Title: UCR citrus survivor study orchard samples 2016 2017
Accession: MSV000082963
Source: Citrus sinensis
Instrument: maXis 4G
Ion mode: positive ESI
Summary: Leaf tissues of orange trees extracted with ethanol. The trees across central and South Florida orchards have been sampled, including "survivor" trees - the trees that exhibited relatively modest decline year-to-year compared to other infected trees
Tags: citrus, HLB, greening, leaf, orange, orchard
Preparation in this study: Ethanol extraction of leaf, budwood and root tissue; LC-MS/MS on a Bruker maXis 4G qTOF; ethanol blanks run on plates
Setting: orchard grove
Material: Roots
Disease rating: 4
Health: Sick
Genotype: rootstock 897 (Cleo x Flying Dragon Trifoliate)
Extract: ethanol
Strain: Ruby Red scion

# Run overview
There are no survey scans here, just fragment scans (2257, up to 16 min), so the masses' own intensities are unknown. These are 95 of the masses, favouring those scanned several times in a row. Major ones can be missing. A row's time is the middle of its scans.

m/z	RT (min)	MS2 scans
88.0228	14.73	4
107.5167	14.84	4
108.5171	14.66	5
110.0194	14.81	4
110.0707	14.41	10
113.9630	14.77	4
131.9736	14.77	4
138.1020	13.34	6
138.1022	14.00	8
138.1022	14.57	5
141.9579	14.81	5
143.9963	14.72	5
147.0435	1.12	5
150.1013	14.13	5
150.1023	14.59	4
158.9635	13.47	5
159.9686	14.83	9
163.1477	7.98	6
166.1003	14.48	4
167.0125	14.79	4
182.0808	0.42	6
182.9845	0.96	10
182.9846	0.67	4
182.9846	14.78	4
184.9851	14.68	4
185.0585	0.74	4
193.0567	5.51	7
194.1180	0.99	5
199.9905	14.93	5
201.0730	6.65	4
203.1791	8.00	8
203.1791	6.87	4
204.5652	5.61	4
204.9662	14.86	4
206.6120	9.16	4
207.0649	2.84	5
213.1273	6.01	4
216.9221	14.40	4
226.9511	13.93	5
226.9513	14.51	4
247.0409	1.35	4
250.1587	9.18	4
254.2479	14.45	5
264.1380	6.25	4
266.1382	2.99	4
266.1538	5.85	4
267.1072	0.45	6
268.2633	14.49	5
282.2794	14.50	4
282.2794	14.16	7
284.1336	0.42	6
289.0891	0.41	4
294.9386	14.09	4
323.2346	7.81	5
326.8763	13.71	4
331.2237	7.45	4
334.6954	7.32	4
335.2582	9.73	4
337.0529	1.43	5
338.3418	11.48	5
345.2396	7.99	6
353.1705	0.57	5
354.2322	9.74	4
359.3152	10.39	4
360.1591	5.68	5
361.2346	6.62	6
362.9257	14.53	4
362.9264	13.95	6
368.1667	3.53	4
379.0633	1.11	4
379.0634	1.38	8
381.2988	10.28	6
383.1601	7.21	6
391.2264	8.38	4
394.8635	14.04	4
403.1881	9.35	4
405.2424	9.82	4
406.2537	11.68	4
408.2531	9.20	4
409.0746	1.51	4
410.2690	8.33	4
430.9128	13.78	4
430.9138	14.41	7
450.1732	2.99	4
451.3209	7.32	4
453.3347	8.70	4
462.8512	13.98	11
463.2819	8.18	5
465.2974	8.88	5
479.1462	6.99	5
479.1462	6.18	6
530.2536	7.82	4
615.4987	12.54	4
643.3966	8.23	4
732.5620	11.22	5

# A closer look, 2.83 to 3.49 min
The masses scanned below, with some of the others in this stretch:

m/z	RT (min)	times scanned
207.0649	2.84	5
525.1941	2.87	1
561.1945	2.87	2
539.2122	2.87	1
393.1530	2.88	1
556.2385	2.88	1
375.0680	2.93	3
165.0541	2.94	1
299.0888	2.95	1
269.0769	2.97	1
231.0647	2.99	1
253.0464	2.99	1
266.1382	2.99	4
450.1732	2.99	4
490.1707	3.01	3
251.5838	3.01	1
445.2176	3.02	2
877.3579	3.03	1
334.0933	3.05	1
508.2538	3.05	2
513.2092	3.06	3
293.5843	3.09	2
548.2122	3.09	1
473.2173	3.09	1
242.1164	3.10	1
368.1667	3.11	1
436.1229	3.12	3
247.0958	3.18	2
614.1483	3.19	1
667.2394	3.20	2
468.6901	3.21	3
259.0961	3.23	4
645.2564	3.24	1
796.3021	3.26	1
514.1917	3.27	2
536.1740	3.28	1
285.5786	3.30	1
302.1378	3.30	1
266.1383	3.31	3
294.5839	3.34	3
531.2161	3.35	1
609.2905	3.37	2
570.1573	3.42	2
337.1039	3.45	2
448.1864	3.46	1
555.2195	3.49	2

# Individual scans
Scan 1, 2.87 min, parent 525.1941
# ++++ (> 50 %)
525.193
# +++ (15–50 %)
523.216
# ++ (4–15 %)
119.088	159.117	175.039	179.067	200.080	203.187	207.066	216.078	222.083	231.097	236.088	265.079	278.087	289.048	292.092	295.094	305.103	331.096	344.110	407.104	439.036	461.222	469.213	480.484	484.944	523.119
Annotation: The ion is C23H34NaO12+. Another ion of the same compound would help confirm this.

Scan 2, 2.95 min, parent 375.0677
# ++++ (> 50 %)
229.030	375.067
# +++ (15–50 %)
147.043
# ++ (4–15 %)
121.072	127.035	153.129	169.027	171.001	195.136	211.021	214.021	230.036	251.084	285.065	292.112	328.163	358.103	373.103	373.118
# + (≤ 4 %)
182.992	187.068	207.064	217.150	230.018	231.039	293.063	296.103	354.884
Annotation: Best ion formula, uncertain: C16H16NaO9+.
Structure candidates for C16H16O9 [M+Na]+, most likely first: 0.18 COC(=O)CC(C(=O)O)C(OC(=O)C=Cc1ccc(O)cc1)C(=O)O | 0.82 other

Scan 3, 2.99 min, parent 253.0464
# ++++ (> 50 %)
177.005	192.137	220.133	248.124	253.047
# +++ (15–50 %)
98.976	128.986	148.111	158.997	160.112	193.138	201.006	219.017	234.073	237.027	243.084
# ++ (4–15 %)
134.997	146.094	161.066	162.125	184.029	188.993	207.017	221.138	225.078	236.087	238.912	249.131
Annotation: The ion is C13H10NaO4+. Another ion of the same compound would help confirm this. Some main peaks are unassigned, so the spectrum may be mixed.

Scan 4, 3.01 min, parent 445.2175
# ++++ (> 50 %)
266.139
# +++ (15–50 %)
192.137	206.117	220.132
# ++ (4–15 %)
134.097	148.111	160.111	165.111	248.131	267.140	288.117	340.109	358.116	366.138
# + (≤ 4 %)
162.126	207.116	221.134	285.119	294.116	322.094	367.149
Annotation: C20H33N2O9+; most likely C20H29NO9 as [M+NH4]+. No structure assigned. Another ion of the same compound would help confirm this.

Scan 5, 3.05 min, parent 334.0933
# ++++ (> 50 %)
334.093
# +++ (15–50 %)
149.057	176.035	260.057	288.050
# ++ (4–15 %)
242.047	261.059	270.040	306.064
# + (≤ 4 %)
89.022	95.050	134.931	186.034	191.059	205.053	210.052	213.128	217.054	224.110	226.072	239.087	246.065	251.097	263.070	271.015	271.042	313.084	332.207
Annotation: Losses from the precursor: C2H6O to 288.050. By mass alone: 95.050 C6H7O+, 89.022 C3H5O3+.

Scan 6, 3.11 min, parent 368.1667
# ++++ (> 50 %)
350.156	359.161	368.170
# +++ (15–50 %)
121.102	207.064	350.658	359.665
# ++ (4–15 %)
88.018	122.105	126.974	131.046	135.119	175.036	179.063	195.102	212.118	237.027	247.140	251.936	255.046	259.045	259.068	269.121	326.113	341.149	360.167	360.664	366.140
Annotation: Losses from the precursor: H2O to 350.156. By mass alone: 121.102 C9H13+.

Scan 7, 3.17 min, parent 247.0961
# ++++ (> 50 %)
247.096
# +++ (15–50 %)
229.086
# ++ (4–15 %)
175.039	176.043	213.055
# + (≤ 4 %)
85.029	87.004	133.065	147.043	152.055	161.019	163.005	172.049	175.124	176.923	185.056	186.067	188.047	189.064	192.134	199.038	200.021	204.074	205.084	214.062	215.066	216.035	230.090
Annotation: Tentatively Marmesin, CC(C)(O)C1Cc2cc3ccc(=O)oc3cc2O1 (C14H14O4, [M+H]+). Likely class: Coumarins and derivatives.
Structure candidates for C14H14O4 [M+H]+, most likely first: 0.61 Marmesin, CC(C)(O)C1Cc2cc3ccc(=O)oc3cc2O1 | 0.09 Aegelinol, CC1(C)Oc2cc3oc(=O)ccc3cc2CC1O | 0.03 CC(C)(O)C1COc2cc3oc(=O)ccc3cc21 | 0.27 other

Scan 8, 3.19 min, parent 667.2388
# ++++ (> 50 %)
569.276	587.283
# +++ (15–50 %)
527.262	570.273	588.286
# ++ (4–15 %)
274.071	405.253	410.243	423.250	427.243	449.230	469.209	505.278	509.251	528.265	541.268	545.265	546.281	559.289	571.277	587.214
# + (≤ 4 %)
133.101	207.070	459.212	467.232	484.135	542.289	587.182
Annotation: Best ion formula, uncertain: C30H44NaO13S+. A better scan would help confirm this.

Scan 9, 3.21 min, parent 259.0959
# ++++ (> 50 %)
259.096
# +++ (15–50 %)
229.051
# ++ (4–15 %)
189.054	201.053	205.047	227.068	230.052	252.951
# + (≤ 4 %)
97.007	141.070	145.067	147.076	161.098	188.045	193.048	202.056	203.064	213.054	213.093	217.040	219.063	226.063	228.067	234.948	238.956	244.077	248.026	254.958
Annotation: C15H15O4+; most likely C15H14O4 as [M+H]+. No structure assigned. Likely class: Coumarins and derivatives.
Structure candidates for C15H14O4 [M+H]+, most likely first: 0.05 4-methoxy-8,8-dimethylpyrano[2,3-f]chromen-2-one, COc1cc(=O)oc2c3c(ccc12)OC(C)(C)C=C3 | 0.04 5-Methoxyseselin, COc1cc2c(c3oc(=O)ccc13)C=CC(C)(C)O2 | 0.04 Xanthoxyletin, COc1c2c(cc3oc(=O)ccc13)OC(C)(C)C=C2 | 0.87 other

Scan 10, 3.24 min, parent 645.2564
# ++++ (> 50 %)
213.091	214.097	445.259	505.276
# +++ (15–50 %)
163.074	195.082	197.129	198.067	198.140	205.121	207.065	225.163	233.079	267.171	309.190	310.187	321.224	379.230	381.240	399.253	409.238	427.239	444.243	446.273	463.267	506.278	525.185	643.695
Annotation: C30H45O13S+; most likely C30H44O13S as [M+H]+. No structure assigned. A better scan would help confirm this.

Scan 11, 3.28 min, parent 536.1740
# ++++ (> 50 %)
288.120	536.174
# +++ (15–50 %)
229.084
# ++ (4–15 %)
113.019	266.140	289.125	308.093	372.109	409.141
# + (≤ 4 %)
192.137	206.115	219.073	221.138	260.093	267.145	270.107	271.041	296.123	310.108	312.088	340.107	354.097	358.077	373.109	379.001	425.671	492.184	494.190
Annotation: Best ion formula, uncertain: C23H31NNaO12+.

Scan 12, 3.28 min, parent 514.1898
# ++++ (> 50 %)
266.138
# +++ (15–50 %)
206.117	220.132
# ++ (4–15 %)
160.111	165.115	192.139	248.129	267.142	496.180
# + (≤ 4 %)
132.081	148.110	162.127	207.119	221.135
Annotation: Best ion formula, uncertain: C23H32NO12+. Another ion of the same compound would help confirm this.

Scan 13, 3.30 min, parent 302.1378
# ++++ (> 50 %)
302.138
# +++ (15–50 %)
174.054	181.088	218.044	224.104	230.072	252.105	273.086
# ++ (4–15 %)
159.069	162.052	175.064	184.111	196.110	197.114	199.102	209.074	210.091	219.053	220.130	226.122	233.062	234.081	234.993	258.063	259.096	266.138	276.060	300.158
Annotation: Best ion formula, uncertain: C17H20NO4+. A better scan would help confirm this.

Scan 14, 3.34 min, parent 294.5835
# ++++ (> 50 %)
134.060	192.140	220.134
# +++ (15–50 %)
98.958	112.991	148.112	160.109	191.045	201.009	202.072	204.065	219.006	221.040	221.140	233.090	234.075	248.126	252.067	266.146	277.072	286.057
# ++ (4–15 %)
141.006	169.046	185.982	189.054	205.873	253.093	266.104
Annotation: Not annotated.

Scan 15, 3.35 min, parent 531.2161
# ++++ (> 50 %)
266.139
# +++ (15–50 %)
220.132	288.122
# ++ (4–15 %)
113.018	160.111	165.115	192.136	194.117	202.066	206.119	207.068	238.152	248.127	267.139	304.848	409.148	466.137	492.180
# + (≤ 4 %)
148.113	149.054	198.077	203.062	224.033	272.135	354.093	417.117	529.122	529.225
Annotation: Candidate ion formulas, none certain: C27H35N2O7S+ 0.08.

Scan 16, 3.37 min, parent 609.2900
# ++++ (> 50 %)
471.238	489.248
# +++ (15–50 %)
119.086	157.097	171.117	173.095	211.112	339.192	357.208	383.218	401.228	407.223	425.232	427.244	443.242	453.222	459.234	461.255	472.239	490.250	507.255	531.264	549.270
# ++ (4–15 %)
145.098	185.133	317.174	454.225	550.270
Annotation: Best ion formula, uncertain: C31H45O12+.

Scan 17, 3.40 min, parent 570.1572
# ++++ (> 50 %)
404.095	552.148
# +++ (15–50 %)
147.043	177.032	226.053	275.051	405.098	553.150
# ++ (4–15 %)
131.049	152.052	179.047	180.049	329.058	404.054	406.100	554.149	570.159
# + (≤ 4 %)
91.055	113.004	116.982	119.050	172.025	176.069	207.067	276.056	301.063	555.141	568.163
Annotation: Candidate ion formulas, none certain: C32H28NO7S+ 0.52. Losses from the precursor: H2O to 552.148.

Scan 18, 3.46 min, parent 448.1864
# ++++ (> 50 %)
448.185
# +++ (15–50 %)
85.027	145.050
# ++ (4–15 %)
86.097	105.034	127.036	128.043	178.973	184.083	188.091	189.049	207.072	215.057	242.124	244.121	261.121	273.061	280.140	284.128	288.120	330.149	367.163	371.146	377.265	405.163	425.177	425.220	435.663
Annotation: Candidate ion formulas, none certain: C25H26N3O5+ 0.26. By mass alone: 86.097 C5H12N+.

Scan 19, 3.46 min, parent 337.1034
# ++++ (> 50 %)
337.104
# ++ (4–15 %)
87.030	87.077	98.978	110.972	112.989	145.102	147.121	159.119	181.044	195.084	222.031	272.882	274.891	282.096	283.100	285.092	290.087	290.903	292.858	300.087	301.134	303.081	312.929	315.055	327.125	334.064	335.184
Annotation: Best ion formula, uncertain: C18H18NaO5+. Another ion of the same compound would help confirm this.

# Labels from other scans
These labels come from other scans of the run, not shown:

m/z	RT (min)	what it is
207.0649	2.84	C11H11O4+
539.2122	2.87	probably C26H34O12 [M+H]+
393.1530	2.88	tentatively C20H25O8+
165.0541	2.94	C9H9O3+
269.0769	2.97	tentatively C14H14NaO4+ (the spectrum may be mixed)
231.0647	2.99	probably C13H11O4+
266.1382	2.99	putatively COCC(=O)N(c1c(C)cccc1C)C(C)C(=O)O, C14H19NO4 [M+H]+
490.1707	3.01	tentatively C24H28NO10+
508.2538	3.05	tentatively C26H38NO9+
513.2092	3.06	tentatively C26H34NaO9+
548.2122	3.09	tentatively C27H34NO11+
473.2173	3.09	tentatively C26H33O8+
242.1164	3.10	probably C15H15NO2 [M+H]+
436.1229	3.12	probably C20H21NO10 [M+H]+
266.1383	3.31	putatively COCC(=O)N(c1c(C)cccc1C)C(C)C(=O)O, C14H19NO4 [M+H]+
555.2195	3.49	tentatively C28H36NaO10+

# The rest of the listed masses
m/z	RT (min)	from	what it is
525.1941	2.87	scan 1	probably C23H34NaO12+
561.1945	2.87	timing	probably [M+Na]+ of the molecule that gives 539.2122 (C26H34O12)
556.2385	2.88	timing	probably [M+NH4]+ of the molecule that gives 539.2122 (C26H34O12)
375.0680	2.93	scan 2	tentatively C16H16NaO9+
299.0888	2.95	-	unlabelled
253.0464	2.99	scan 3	probably C13H10NaO4+ (the spectrum may be mixed)
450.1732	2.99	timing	probably [M+Na]+ of the molecule that gives 445.2176 (C20H29NO9)
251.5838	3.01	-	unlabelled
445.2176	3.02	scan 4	probably C20H29NO9 [M+NH4]+
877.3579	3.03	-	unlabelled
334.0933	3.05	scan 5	unlabelled
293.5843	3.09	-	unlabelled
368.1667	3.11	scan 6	unlabelled
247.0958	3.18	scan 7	tentatively Marmesin, C14H14O4 [M+H]+
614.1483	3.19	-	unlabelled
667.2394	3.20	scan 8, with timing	probably [M+Na]+ of the molecule that gives 645.2564 (C30H44O13S)
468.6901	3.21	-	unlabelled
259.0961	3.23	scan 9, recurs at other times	probably C15H14O4 [M+H]+ (perhaps background, or a peak's tail)
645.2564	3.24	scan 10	probably C30H44O13S [M+H]+
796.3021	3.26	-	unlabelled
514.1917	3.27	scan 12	tentatively C23H32NO12+
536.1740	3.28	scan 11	tentatively C23H31NNaO12+
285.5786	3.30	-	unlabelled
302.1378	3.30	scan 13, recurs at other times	tentatively C17H20NO4+ (perhaps background, or a peak's tail)
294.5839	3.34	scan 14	unlabelled
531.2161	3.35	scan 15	unlabelled
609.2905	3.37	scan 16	tentatively C31H45O12+
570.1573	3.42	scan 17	unlabelled
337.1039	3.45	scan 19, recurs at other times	tentatively C18H18NaO5+ (perhaps background, or a peak's tail)
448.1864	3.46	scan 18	unlabelled

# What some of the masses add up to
- At 2.87 min, 3 masses probably come from one molecule, C26H34O12: 539.2122 [M+H]+, 561.1945 [M+Na]+ and 556.2385 [M+NH4]+.
- At 3.02 min, 2 masses probably come from one molecule, C20H29NO9: 445.2176 [M+NH4]+ and 450.1732 [M+Na]+.
- At 3.24 min, 2 masses probably come from one molecule, C30H44O13S: 645.2564 [M+H]+ and 667.2394 [M+Na]+.